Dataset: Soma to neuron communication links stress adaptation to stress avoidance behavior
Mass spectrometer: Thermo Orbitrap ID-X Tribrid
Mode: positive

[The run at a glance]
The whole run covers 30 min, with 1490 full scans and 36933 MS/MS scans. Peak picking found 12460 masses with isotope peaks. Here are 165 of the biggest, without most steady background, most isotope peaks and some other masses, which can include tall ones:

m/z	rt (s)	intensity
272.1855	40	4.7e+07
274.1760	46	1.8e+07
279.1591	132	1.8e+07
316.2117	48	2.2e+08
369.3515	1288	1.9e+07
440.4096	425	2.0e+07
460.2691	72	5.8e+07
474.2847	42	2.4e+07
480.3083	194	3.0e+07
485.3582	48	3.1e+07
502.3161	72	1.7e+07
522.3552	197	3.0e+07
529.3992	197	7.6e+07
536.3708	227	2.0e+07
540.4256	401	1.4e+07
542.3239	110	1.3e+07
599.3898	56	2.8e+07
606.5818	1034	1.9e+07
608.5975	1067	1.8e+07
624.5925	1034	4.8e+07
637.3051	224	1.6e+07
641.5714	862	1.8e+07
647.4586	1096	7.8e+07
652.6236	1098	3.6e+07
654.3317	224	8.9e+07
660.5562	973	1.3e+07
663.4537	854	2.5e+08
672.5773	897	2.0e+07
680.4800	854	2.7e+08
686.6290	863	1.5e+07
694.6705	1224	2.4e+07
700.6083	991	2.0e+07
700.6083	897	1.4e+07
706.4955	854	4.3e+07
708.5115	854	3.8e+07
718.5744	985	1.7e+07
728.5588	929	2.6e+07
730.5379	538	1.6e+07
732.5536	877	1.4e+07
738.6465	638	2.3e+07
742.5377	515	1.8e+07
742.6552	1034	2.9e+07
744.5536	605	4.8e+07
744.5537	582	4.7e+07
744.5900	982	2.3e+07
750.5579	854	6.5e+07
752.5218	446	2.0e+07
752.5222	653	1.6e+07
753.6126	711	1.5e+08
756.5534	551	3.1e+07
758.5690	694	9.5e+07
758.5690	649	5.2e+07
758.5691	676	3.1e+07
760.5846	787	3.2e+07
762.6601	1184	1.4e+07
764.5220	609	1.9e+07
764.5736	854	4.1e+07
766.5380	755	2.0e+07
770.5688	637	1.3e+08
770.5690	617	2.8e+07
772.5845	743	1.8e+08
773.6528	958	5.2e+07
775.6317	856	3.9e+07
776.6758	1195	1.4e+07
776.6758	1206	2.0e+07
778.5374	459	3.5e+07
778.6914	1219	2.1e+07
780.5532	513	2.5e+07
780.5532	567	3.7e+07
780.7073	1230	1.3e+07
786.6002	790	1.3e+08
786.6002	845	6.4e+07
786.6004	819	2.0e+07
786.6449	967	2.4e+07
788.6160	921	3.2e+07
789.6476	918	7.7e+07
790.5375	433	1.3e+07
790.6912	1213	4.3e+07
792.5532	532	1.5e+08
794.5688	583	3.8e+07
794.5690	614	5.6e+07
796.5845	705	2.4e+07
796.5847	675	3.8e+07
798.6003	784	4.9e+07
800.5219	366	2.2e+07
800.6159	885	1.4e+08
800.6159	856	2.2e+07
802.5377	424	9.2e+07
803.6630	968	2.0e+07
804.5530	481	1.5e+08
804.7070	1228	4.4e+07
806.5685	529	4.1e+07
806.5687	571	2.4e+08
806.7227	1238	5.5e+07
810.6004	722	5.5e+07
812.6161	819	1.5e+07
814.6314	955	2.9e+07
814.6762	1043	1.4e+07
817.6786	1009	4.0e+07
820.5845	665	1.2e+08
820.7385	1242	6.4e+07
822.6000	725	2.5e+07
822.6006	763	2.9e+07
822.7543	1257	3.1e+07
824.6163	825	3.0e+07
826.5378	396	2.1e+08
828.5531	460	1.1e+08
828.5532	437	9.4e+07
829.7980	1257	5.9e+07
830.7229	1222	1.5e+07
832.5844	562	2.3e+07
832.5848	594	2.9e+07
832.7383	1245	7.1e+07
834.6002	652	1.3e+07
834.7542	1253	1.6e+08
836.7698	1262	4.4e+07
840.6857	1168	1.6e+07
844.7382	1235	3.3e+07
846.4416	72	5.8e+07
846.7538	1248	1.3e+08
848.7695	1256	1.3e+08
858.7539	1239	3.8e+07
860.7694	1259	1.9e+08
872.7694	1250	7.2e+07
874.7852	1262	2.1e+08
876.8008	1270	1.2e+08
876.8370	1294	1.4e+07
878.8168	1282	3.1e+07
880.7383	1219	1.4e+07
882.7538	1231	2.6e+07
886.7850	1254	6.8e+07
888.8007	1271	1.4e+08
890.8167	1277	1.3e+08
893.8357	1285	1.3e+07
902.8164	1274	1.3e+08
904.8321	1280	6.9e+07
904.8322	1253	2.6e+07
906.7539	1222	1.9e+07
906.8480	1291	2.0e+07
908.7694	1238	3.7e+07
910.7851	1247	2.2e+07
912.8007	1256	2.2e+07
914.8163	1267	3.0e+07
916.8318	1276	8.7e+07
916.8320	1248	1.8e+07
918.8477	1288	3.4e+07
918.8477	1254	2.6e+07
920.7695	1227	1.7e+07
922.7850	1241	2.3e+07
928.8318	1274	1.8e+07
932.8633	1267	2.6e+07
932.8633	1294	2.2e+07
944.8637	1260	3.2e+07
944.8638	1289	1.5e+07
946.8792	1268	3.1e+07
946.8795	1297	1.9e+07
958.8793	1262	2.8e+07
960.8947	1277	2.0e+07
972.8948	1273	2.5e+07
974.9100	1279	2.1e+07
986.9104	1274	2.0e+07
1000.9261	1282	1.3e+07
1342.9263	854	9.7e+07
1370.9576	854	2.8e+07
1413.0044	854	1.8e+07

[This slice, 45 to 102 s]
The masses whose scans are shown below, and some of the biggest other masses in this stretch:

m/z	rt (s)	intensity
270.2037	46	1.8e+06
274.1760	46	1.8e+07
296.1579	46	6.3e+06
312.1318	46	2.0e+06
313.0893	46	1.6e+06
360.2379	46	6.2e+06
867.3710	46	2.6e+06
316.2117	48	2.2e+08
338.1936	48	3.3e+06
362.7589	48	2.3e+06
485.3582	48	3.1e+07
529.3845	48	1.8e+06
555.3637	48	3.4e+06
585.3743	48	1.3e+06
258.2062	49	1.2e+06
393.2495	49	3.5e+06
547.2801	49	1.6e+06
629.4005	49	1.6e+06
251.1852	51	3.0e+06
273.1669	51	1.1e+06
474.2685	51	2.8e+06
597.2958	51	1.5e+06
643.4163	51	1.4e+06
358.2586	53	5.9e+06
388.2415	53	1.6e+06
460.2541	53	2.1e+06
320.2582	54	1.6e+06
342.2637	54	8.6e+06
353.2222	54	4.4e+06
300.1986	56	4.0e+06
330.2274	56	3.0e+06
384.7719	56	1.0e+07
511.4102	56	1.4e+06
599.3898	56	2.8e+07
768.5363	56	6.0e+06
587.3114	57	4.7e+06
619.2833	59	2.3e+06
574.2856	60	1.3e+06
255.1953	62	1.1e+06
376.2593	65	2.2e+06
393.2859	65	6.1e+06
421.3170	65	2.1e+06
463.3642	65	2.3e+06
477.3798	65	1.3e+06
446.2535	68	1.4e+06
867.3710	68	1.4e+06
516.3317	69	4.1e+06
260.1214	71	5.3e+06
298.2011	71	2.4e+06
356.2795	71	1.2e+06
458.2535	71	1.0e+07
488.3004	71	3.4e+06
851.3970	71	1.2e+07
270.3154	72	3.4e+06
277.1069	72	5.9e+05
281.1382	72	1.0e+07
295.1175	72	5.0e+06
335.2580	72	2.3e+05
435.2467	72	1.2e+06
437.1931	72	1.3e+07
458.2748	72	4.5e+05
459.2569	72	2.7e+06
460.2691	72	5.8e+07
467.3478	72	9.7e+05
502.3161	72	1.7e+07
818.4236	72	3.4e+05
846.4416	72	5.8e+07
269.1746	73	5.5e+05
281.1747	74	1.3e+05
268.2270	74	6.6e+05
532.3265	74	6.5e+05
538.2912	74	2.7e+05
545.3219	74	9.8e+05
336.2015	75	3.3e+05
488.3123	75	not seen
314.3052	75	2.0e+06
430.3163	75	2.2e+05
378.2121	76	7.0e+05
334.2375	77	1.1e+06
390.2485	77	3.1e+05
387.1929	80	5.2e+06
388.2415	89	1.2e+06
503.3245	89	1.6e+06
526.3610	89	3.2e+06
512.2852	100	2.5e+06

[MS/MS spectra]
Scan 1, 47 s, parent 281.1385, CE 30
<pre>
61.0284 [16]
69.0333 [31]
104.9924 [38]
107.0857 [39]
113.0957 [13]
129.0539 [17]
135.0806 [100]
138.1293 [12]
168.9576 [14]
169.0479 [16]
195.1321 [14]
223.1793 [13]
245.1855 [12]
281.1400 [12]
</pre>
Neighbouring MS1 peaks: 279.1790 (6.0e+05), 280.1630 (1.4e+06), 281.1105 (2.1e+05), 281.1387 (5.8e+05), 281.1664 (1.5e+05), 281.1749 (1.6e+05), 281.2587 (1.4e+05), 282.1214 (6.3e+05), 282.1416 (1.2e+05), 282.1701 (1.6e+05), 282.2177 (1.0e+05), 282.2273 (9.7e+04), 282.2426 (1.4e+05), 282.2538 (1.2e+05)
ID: Ion formula probably C15H21O5+. The spectrum may be mixed.
Fragment ions: 61.0284: C2H5O2+ | 69.0333: C4H5O+ | 107.0857: C8H11+ | 113.0957: C7H13O+ | 129.0539: C6H9O3+ | 135.0806: C9H11O+ | 281.1400: precursor

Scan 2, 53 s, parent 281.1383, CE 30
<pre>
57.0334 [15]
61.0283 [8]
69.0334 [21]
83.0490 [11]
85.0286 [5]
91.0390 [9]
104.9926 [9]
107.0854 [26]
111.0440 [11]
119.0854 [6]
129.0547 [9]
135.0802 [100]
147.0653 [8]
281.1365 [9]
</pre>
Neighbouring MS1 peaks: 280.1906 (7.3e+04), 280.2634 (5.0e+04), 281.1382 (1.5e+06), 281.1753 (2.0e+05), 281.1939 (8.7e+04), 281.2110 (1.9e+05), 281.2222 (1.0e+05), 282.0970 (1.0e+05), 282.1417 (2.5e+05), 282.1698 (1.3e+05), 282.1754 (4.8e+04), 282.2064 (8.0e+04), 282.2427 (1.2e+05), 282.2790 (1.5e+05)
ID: Ion formula C15H21O5+; adduct and structure open.
Fragment ions: 57.0334: C3H5O+ | 61.0283: C2H5O2+ | 69.0334: C4H5O+ | 83.0490: C5H7O+ | 85.0286: C4H5O2+ | 91.0390: C3H7O3+ | 107.0854: C8H11+ | 111.0440: C6H7O2+ | 119.0854: C9H11+ | 129.0547: C6H9O3+ | 135.0802: C9H11O+ | 147.0653: C6H11O4+ | 281.1365: precursor
Ranked candidates for C15H22O6 [M+H-H2O]+: 27% Cc1ccc(C2OC(CO)C(O)C(C(O)CO)O2)cc1C | 9% Cc1ccc(C2OCC(O)C(C(O)C(O)CO)O2)cc1C | 7% Cc1ccc(C2OCC(O)C(C(O)C(O)CO)O2)c(C)c1 | 57% something else

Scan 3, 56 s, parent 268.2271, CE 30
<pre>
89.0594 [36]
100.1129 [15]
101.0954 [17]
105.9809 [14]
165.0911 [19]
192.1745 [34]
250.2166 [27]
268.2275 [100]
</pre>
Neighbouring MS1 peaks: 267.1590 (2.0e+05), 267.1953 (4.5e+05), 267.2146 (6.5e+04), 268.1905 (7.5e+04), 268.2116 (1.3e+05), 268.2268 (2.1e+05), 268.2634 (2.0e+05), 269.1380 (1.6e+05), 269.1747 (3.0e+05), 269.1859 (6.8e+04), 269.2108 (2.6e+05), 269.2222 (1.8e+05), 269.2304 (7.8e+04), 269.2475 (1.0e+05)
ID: Ion formula C16H30NO2+; adduct and structure open.
Fragment ions: 101.0954: C6H13O+ | 192.1745: C13H22N+ (loss of C3H8O2) | 250.2166: C16H28NO+ (loss of H2O) | 268.2275: precursor

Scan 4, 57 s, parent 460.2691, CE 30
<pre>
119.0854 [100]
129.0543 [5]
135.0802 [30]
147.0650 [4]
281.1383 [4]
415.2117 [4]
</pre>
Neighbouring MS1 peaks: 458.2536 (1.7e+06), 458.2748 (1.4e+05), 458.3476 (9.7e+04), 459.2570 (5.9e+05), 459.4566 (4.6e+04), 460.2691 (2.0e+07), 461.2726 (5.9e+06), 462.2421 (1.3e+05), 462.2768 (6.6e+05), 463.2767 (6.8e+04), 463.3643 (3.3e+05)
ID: Precursor ion composition C26H38NO6+; no structure assigned.
Fragment ions: 119.0854: C9H11+ | 129.0543: C6H9O3+ | 135.0802: C9H11O+

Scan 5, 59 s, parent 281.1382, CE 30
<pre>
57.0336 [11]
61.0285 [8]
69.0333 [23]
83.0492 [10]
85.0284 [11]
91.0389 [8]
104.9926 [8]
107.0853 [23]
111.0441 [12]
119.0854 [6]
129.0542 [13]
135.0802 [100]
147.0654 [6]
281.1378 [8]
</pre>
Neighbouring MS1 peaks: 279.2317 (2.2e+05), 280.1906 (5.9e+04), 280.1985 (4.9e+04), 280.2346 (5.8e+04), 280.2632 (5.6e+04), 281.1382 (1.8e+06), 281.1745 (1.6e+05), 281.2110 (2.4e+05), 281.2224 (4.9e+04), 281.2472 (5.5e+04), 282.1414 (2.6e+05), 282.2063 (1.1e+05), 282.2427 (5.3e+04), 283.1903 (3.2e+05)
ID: Ion formula C15H21O5+; adduct and structure open.
Fragment ions: 57.0336: C3H5O+ | 61.0285: C2H5O2+ | 69.0333: C4H5O+ | 83.0492: C5H7O+ | 85.0284: C4H5O2+ | 91.0389: C3H7O3+ | 107.0853: C8H11+ | 111.0441: C6H7O2+ | 119.0854: C9H11+ | 129.0542: C6H9O3+ | 135.0802: C9H11O+ | 147.0654: C6H11O4+ | 281.1378: precursor
Ranked candidates for C15H22O6 [M+H-H2O]+: 27% Cc1ccc(C2OC(CO)C(O)C(C(O)CO)O2)cc1C | 9% Cc1ccc(C2OCC(O)C(C(O)C(O)CO)O2)cc1C | 7% Cc1ccc(C2OCC(O)C(C(O)C(O)CO)O2)c(C)c1 | 57% something else

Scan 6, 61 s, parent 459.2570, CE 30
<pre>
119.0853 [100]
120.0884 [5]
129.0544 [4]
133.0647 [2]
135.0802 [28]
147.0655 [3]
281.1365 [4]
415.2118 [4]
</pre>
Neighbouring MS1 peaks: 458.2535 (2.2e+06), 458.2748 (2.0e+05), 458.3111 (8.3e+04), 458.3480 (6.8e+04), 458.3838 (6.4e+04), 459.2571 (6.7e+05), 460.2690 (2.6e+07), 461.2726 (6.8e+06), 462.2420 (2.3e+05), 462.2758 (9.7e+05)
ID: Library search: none. Formula: undetermined. Small ions: 135.0802 C9H11O+, 119.0853 C9H11+.

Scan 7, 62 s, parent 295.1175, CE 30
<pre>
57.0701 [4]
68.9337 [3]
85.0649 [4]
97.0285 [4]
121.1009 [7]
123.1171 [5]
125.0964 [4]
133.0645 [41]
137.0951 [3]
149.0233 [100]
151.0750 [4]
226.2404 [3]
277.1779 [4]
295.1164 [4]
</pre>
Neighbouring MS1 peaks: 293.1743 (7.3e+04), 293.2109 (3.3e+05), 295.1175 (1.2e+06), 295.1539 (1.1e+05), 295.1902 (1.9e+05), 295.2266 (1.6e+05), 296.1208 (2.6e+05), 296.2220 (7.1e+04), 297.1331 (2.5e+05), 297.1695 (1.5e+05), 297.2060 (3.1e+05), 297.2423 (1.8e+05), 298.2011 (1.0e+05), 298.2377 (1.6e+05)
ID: Ion formula probably C15H19O6+.
Fragment ions: 97.0285: C5H5O2+ | 121.1009: C9H13+ | 123.1171: C9H15+ | 125.0964: C8H13O+ | 133.0645: C9H9O+ | 149.0233: C8H5O3+ | 151.0750: C9H11O2+ | 295.1164: precursor

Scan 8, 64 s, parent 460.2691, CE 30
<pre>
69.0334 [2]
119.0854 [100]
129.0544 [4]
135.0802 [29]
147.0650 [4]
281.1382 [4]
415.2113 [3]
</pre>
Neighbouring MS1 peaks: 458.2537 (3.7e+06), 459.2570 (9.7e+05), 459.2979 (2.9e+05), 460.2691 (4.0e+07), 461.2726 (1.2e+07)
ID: Precursor ion composition C26H38NO6+; no structure assigned.
Fragment ions: 119.0854: C9H11+ | 129.0544: C6H9O3+ | 135.0802: C9H11O+

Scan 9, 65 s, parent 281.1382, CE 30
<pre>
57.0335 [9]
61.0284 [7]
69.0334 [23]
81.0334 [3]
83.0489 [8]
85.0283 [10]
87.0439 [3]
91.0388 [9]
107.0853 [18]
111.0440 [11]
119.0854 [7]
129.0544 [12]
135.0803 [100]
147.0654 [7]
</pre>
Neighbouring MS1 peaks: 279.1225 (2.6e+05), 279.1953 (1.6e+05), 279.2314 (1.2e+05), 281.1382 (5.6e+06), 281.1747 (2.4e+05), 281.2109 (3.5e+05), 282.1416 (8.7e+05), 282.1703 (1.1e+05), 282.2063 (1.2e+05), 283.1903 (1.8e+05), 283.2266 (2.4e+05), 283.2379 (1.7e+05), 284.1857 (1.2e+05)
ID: Ion formula C15H21O5+; adduct and structure open.
Fragment ions: 57.0335: C3H5O+ | 61.0284: C2H5O2+ | 69.0334: C4H5O+ | 83.0489: C5H7O+ | 85.0283: C4H5O2+ | 91.0388: C3H7O3+ | 107.0853: C8H11+ | 111.0440: C6H7O2+ | 119.0854: C9H11+ | 129.0544: C6H9O3+ | 135.0803: C9H11O+ | 147.0654: C6H11O4+
Ranked candidates for C15H22O6 [M+H-H2O]+: 27% Cc1ccc(C2OC(CO)C(O)C(C(O)CO)O2)cc1C | 9% Cc1ccc(C2OCC(O)C(C(O)C(O)CO)O2)cc1C | 7% Cc1ccc(C2OCC(O)C(C(O)C(O)CO)O2)c(C)c1 | 57% something else

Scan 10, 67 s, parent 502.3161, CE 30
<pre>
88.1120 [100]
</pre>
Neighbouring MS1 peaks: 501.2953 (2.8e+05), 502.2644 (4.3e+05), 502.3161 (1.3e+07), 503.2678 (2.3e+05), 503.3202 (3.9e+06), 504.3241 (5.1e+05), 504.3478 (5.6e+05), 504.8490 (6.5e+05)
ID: Level 4: C29H44NO6+.

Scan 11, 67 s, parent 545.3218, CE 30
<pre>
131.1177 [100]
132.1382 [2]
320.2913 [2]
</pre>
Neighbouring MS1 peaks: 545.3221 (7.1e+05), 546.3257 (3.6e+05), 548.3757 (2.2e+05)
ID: Best formula C29H39F3N6O as [M+H]+; not identified further.
Fragment ions: 131.1177: C6H15N2O+

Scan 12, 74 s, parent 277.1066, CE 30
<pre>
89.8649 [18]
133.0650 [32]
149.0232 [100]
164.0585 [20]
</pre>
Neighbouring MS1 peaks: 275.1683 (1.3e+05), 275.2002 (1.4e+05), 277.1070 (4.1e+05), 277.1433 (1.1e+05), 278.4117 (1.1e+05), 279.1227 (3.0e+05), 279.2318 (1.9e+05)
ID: Ion formula C15H17O5+; adduct and structure open. This scan alone may not settle the call.
Fragment ions: 133.0650: C9H9O+ | 149.0232: C8H5O3+

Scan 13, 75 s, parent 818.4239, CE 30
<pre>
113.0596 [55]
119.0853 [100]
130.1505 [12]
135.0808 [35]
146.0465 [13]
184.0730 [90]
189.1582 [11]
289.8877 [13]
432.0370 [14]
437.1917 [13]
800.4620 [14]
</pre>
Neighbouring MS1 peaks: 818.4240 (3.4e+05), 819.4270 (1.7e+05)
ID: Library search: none. Formula: undetermined. Small ions: 119.0853 C9H11+, 113.0596 C6H9O2+.

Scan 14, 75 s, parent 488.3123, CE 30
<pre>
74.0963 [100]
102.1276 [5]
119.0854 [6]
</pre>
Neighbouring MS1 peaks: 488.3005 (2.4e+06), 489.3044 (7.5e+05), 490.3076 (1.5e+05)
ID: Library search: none. Ranked ion formulas (unconfirmed): C27H42N3O5+, score 0.14. Small ions: 119.0854 C9H11+, 102.1276 C6H16N+, 74.0963 C4H12N+.

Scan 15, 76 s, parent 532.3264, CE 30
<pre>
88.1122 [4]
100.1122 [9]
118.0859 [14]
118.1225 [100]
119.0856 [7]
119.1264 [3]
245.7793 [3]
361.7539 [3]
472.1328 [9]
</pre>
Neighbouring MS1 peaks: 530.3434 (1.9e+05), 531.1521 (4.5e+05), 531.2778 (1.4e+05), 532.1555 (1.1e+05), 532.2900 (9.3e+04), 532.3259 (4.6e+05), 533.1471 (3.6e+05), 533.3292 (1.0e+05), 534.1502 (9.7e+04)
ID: Ion formula probably C28H47NNaO7+. This ion alone may not settle the call.
Fragment ions: 100.1122: C6H14N+ | 118.0859: C5H12NO2+ | 118.1225: C6H16NO+ | 119.0856: C9H11+

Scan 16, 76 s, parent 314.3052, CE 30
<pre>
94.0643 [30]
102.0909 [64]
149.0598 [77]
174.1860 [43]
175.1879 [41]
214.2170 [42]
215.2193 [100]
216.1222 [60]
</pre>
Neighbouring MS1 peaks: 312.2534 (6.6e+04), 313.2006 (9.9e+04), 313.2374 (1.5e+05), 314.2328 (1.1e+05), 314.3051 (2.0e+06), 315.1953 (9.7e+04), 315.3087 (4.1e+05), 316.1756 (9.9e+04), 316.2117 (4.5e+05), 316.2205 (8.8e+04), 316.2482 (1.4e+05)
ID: Ion formula C19H40NO2+; adduct and structure open.

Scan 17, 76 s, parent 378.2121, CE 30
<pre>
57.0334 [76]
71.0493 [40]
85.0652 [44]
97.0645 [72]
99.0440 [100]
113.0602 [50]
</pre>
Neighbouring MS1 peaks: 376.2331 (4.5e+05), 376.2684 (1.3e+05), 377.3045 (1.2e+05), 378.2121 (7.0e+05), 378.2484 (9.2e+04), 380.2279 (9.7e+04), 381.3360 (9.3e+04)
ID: C17H32NO8+; most likely C17H28O8 as [M+NH4]+. No structure assigned.
Fragment ions: 57.0334: C3H5O+ | 71.0493: C4H7O+ | 85.0652: C5H9O+ | 97.0645: C6H9O+ | 99.0440: C5H7O2+ | 113.0602: C6H9O2+
Ranked candidates for C17H28O8 [M+NH4]+: 29% C(OCC(COCC1CO1)(COCC1CO1)COCC1CO1)C1CO1 | 5% CCC(=O)OCC(COC(=O)CC)(COC(=O)CC)COC(=O)CC | 66% something else

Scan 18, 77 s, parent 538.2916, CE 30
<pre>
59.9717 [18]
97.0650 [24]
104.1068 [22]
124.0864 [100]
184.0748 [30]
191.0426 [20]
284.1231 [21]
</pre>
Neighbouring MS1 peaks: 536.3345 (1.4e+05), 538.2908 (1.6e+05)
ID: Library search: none. Ranked ion formulas (unconfirmed): C25H45N3NaO6S+, score 0.18. Small ions: 124.0864 C6H10N3+, 104.1068 C5H14NO+, 97.0650 C6H9O+.

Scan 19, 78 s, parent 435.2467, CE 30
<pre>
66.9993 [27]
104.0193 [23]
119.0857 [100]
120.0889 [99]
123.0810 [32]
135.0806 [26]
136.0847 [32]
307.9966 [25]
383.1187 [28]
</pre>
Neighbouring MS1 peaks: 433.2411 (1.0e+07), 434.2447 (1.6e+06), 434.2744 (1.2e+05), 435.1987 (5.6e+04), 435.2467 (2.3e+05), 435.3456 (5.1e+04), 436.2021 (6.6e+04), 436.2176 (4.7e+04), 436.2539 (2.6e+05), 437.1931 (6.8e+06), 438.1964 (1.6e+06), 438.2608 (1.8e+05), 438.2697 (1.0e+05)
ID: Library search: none. Formula: undetermined. Small ions: 135.0806 C9H11O+, 119.0857 C9H11+.

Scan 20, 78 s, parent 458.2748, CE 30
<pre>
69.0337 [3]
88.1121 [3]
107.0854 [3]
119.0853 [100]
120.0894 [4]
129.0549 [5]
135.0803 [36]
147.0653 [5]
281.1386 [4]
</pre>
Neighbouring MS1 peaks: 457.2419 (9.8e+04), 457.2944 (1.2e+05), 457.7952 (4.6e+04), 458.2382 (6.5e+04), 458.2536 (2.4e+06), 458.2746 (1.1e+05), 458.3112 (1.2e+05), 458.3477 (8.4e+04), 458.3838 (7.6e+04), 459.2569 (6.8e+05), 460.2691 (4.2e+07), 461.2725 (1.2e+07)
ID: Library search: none. Ranked ion formulas (unconfirmed): C23H40NO8+, score 0.87. Assuming C23H40NO8+: fragments: 147.0653 C6H11O4+, 135.0803 C9H11O+, 129.0549 C6H9O3+, 119.0853 C9H11+. The spectrum may be mixed.

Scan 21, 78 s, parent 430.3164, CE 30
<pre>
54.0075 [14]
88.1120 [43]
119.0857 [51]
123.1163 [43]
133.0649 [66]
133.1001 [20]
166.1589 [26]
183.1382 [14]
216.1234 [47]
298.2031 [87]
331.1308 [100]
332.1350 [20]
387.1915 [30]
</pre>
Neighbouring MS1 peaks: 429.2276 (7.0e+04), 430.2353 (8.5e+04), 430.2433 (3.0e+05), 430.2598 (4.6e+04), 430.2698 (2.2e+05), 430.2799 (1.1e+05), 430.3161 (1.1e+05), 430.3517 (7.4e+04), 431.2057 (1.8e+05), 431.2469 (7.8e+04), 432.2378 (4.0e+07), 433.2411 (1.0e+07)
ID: Ion formula probably C23H44NO6+. This spectrum alone may not be enough to confirm it. The spectrum may be mixed.
Fragment ions: 119.0857: C9H11+ | 123.1163: C9H15+ | 133.0649: C9H9O+ | 133.1001: C10H13+ | 166.1589: C11H20N+ | 183.1382: C11H19O2+ | 216.1234: C10H18NO4+

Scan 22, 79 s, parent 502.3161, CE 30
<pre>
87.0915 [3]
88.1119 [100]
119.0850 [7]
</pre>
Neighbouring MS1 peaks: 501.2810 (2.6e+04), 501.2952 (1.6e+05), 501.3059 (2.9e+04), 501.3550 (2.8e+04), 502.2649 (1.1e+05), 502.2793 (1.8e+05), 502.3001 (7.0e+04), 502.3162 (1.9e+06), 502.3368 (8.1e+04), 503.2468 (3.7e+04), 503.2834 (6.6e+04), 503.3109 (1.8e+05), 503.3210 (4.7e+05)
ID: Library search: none. Formula: undetermined. Small ions: 119.0850 C9H11+, 88.1119 C5H14N+.

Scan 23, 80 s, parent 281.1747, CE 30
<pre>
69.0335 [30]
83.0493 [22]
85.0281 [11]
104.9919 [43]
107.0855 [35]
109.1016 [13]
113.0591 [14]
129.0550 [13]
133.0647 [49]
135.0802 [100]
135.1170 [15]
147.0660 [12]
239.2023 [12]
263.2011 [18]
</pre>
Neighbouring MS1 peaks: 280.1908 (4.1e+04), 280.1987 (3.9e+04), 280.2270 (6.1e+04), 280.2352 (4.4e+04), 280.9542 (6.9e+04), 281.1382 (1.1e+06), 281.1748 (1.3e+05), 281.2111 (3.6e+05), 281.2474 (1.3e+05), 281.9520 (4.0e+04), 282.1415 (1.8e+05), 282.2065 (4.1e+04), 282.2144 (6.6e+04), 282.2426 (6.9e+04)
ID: Ion formula C16H25O4+; adduct and structure open.
Fragment ions: 69.0335: C4H5O+ | 83.0493: C5H7O+ | 85.0281: C4H5O2+ | 107.0855: C8H11+ | 109.1016: C8H13+ | 113.0591: C6H9O2+ | 129.0550: C6H9O3+ | 133.0647: C9H9O+ | 135.0802: C9H11O+ | 135.1170: C10H15+

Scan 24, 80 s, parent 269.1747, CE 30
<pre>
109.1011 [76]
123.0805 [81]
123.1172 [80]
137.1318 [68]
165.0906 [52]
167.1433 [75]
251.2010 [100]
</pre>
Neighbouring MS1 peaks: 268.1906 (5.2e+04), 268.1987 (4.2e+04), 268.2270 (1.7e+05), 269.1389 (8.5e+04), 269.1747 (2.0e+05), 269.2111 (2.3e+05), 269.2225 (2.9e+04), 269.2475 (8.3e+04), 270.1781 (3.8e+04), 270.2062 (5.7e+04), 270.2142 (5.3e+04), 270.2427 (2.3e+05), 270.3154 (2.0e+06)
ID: Ion formula C15H25O4+; adduct and structure open. The spectrum may be mixed.
Fragment ions: 109.1011: C8H13+ | 123.0805: C8H11O+ | 123.1172: C9H15+ | 137.1318: C10H17+ | 165.0906: C10H13O2+ | 167.1433: C11H19O+

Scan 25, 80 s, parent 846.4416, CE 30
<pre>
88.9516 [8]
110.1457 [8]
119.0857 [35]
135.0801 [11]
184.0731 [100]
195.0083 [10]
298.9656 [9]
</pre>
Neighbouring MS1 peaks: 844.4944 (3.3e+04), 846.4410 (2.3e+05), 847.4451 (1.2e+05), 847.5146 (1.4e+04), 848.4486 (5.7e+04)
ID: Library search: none. Formula: undetermined. Small ions: 135.0801 C9H11O+, 119.0857 C9H11+.

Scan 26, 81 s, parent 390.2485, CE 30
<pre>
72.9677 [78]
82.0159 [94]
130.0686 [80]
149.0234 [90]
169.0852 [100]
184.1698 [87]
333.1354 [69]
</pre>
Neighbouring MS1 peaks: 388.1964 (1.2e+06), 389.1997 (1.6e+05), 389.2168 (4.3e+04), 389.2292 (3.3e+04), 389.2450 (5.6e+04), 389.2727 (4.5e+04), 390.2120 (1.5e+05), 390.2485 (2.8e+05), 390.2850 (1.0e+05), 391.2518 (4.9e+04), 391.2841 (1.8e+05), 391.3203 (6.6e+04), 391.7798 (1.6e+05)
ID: Ion formula probably C19H36NO7+. This ion alone may not settle the call. Much of the strong signal is not assigned to this ion. The spectrum may be mixed.

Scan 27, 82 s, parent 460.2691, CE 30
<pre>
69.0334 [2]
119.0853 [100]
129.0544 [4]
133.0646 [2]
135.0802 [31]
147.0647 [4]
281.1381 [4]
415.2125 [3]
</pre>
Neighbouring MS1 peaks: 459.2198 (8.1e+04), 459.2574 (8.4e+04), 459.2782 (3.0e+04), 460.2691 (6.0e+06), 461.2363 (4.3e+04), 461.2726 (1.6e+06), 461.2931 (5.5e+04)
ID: Formula only (level 4): ion C26H38NO6+; adduct uncertain.
Fragment ions: 119.0853: C9H11+ | 129.0544: C6H9O3+ | 135.0802: C9H11O+

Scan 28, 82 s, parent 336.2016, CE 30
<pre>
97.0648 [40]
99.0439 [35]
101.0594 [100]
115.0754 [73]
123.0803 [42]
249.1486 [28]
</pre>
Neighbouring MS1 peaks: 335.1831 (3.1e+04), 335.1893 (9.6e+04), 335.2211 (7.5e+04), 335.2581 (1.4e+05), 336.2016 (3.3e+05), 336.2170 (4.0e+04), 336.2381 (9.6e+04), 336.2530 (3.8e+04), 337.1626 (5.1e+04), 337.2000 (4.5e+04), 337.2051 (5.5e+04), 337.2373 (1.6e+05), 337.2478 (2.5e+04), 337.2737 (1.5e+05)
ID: Ion formula C15H30NO7+; adduct and structure open.
Fragment ions: 97.0648: C6H9O+ | 99.0439: C5H7O2+ | 101.0594: C5H9O2+ | 115.0754: C6H11O2+ | 123.0803: C8H11O+

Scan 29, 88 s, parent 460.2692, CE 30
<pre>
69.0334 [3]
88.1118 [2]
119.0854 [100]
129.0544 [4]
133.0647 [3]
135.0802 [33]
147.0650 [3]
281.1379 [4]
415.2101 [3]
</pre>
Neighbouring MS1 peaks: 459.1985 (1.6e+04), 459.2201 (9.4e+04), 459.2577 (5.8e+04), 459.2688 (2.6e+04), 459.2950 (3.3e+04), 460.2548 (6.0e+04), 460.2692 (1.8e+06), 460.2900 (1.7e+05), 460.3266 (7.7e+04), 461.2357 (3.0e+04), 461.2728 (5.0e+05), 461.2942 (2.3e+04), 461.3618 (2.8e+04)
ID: Formula only (level 4): ion C26H38NO6+; adduct uncertain.
Fragment ions: 119.0854: C9H11+ | 129.0544: C6H9O3+ | 135.0802: C9H11O+ | 281.1379: C15H21O5+

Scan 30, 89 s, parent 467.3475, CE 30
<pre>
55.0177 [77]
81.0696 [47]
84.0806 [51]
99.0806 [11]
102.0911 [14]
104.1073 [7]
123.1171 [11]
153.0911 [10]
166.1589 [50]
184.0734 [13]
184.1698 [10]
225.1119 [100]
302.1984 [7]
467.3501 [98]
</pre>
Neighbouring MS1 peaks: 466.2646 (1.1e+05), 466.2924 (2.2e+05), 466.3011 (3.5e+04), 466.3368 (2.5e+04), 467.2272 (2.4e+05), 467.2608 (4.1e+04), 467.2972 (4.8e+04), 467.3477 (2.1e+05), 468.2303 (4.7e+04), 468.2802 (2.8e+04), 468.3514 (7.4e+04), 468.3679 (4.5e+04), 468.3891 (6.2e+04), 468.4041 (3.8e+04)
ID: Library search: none. Ranked ion formulas (unconfirmed): C26H47N2O5+, score 0.93. Assuming C26H47N2O5+: assigned product ions: 225.1119 C12H17O4+, 184.1698 C11H22NO+, 166.1589 C11H20N+, 153.0911 C9H13O2+, 123.1171 C9H15+, 104.1073 C5H14NO+, 102.0911 C5H12NO+, 99.0806 C6H11O+, 84.0806 C5H10N+, 81.0696 C6H9+, 55.0177 C3H3O+. The spectrum may be mixed.

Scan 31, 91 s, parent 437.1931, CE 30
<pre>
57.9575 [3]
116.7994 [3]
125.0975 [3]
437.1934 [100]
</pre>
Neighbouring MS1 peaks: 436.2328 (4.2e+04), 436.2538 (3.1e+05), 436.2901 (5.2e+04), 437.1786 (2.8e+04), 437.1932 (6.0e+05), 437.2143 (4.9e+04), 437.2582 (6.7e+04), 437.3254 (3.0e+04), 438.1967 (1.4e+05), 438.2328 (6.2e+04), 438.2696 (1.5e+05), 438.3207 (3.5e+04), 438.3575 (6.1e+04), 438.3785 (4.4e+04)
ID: Ion formula probably C24H30NaO6+. This scan alone may not settle the call.

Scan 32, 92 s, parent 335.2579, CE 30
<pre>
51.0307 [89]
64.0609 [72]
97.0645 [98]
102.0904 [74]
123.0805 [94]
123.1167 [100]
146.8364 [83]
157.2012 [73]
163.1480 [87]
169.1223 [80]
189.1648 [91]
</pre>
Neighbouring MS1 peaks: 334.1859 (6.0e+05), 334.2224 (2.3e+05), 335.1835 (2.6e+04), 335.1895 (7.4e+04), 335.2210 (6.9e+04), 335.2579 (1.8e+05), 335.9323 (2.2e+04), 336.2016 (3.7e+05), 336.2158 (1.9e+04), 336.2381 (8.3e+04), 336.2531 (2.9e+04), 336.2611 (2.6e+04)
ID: Ion formula probably C21H35O3+. The spectrum may be mixed.

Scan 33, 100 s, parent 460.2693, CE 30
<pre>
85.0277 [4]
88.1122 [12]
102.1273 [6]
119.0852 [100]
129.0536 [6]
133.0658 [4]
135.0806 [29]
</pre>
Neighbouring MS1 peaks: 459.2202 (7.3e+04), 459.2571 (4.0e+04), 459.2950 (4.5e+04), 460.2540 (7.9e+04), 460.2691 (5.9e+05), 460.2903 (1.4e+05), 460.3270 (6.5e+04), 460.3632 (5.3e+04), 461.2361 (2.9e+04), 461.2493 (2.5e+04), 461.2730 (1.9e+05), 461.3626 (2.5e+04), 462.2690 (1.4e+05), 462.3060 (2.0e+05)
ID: Ion formula probably C26H38NO6+. This scan alone may not settle the call.
Fragment ions: 88.1122: C5H14N+ | 102.1273: C6H16N+ | 119.0852: C9H11+ | 129.0536: C6H9O3+ | 135.0806: C9H11O+

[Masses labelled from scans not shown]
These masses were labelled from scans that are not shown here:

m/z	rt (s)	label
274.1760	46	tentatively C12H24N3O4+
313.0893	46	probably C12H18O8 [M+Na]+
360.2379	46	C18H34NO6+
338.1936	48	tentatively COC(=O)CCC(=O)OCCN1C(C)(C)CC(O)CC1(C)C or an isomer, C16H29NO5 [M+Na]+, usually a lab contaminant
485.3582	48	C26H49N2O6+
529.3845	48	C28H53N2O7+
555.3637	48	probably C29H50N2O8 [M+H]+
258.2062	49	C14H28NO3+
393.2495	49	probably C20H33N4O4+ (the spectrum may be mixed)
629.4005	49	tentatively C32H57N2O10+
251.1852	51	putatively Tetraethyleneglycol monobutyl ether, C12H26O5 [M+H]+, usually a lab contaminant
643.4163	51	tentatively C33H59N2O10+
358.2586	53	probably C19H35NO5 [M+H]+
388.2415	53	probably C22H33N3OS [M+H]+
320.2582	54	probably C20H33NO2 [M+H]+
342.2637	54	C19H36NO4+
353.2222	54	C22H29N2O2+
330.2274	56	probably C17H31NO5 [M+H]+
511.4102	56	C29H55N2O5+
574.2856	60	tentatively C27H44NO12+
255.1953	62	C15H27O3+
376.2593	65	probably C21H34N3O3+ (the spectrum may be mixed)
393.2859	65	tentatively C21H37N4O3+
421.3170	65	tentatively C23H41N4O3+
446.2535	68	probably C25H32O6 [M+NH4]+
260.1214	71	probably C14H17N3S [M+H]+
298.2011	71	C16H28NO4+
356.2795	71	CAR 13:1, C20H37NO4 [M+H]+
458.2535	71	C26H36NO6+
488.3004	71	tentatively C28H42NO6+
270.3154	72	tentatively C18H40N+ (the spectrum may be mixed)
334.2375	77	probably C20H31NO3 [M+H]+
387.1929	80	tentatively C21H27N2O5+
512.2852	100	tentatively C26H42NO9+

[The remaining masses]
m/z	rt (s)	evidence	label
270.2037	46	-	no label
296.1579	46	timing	probably [M+Na]+ of the molecule that gives 274.1760 (tentatively C12H23N3O4)
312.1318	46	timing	probably [M+K]+ of the molecule that gives 274.1760 (tentatively C12H23N3O4)
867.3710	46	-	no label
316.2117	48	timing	probably [M+H]+ of the molecule that gives 338.1936 (tentatively COC(=O)CCC(=O)OCCN1C(C)(C)CC(O)CC1(C)C or an isomer), usually a lab contaminant
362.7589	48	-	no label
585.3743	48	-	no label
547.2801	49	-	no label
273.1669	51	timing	probably [M+Na]+ of the molecule that gives 251.1852 (putatively Tetraethyleneglycol monobutyl ether), usually a lab contaminant
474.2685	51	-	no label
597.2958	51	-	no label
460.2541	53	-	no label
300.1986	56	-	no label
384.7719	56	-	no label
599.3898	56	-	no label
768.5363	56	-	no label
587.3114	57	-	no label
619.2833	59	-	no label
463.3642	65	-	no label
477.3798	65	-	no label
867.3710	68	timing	probably [2M+K]+ of the molecule that gives 437.1931 (tentatively C24H30O6)
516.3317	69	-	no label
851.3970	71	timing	probably [2M+Na]+ of the molecule that gives 437.1931 (tentatively C24H30O6)
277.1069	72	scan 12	probably C15H17O5+
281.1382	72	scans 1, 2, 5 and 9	tentatively C15H21O5+ (the spectrum may be mixed)
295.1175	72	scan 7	tentatively C15H19O6+
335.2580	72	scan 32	tentatively C21H35O3+ (the spectrum may be mixed)
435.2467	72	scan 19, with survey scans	probably an isotope peak of 432.2378
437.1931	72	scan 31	tentatively C24H30NaO6+, which with 851.3970 and 867.3710 fits [M+Na]+ of C24H30O6
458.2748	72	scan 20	no label
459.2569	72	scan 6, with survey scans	probably an isotope peak of 458.2535
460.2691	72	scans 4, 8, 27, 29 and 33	C26H38NO6+
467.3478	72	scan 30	no label
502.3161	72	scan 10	C29H44NO6+
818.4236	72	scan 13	no label
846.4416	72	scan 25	no label
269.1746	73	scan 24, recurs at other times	C15H25O4+ (the spectrum may be mixed) (perhaps background, or a peak's tail)
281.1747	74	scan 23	C16H25O4+
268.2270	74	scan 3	C16H30NO2+
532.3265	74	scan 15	tentatively C28H47NNaO7+
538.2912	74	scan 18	no label
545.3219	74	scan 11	probably C29H39F3N6O [M+H]+
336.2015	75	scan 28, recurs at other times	C15H30NO7+ (perhaps background, or a peak's tail)
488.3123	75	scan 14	no label
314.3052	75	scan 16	probably C19H40NO2+
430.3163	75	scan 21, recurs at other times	tentatively C23H44NO6+ (the spectrum may be mixed) (perhaps background, or a peak's tail)
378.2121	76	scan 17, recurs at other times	probably C17H28O8 [M+NH4]+ (perhaps background, or a peak's tail)
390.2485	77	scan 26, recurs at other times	tentatively C19H36NO7+ (the spectrum may be mixed) (perhaps background, or a peak's tail)
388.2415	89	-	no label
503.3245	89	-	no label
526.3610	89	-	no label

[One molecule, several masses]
- At 46 s, 3 masses probably come from one molecule, C12H23N3O4: 274.1760 [M+H]+, 296.1579 [M+Na]+ and 312.1318 [M+K]+.
- At 48 s, 2 masses probably come from one molecule, tentatively COC(=O)CCC(=O)OCCN1C(C)(C)CC(O)CC1(C)C or an isomer (C16H29NO5), usually a lab contaminant: 338.1936 [M+Na]+ and 316.2117 [M+H]+.
- At 51 s, 2 masses probably come from one molecule, putatively Tetraethyleneglycol monobutyl ether (C12H26O5), usually a lab contaminant: 251.1852 [M+H]+ and 273.1669 [M+Na]+.
- At 72 s, 3 masses probably come from one molecule, C24H30O6: 437.1931 [M+Na]+, 851.3970 [2M+Na]+ and 867.3710 [2M+K]+.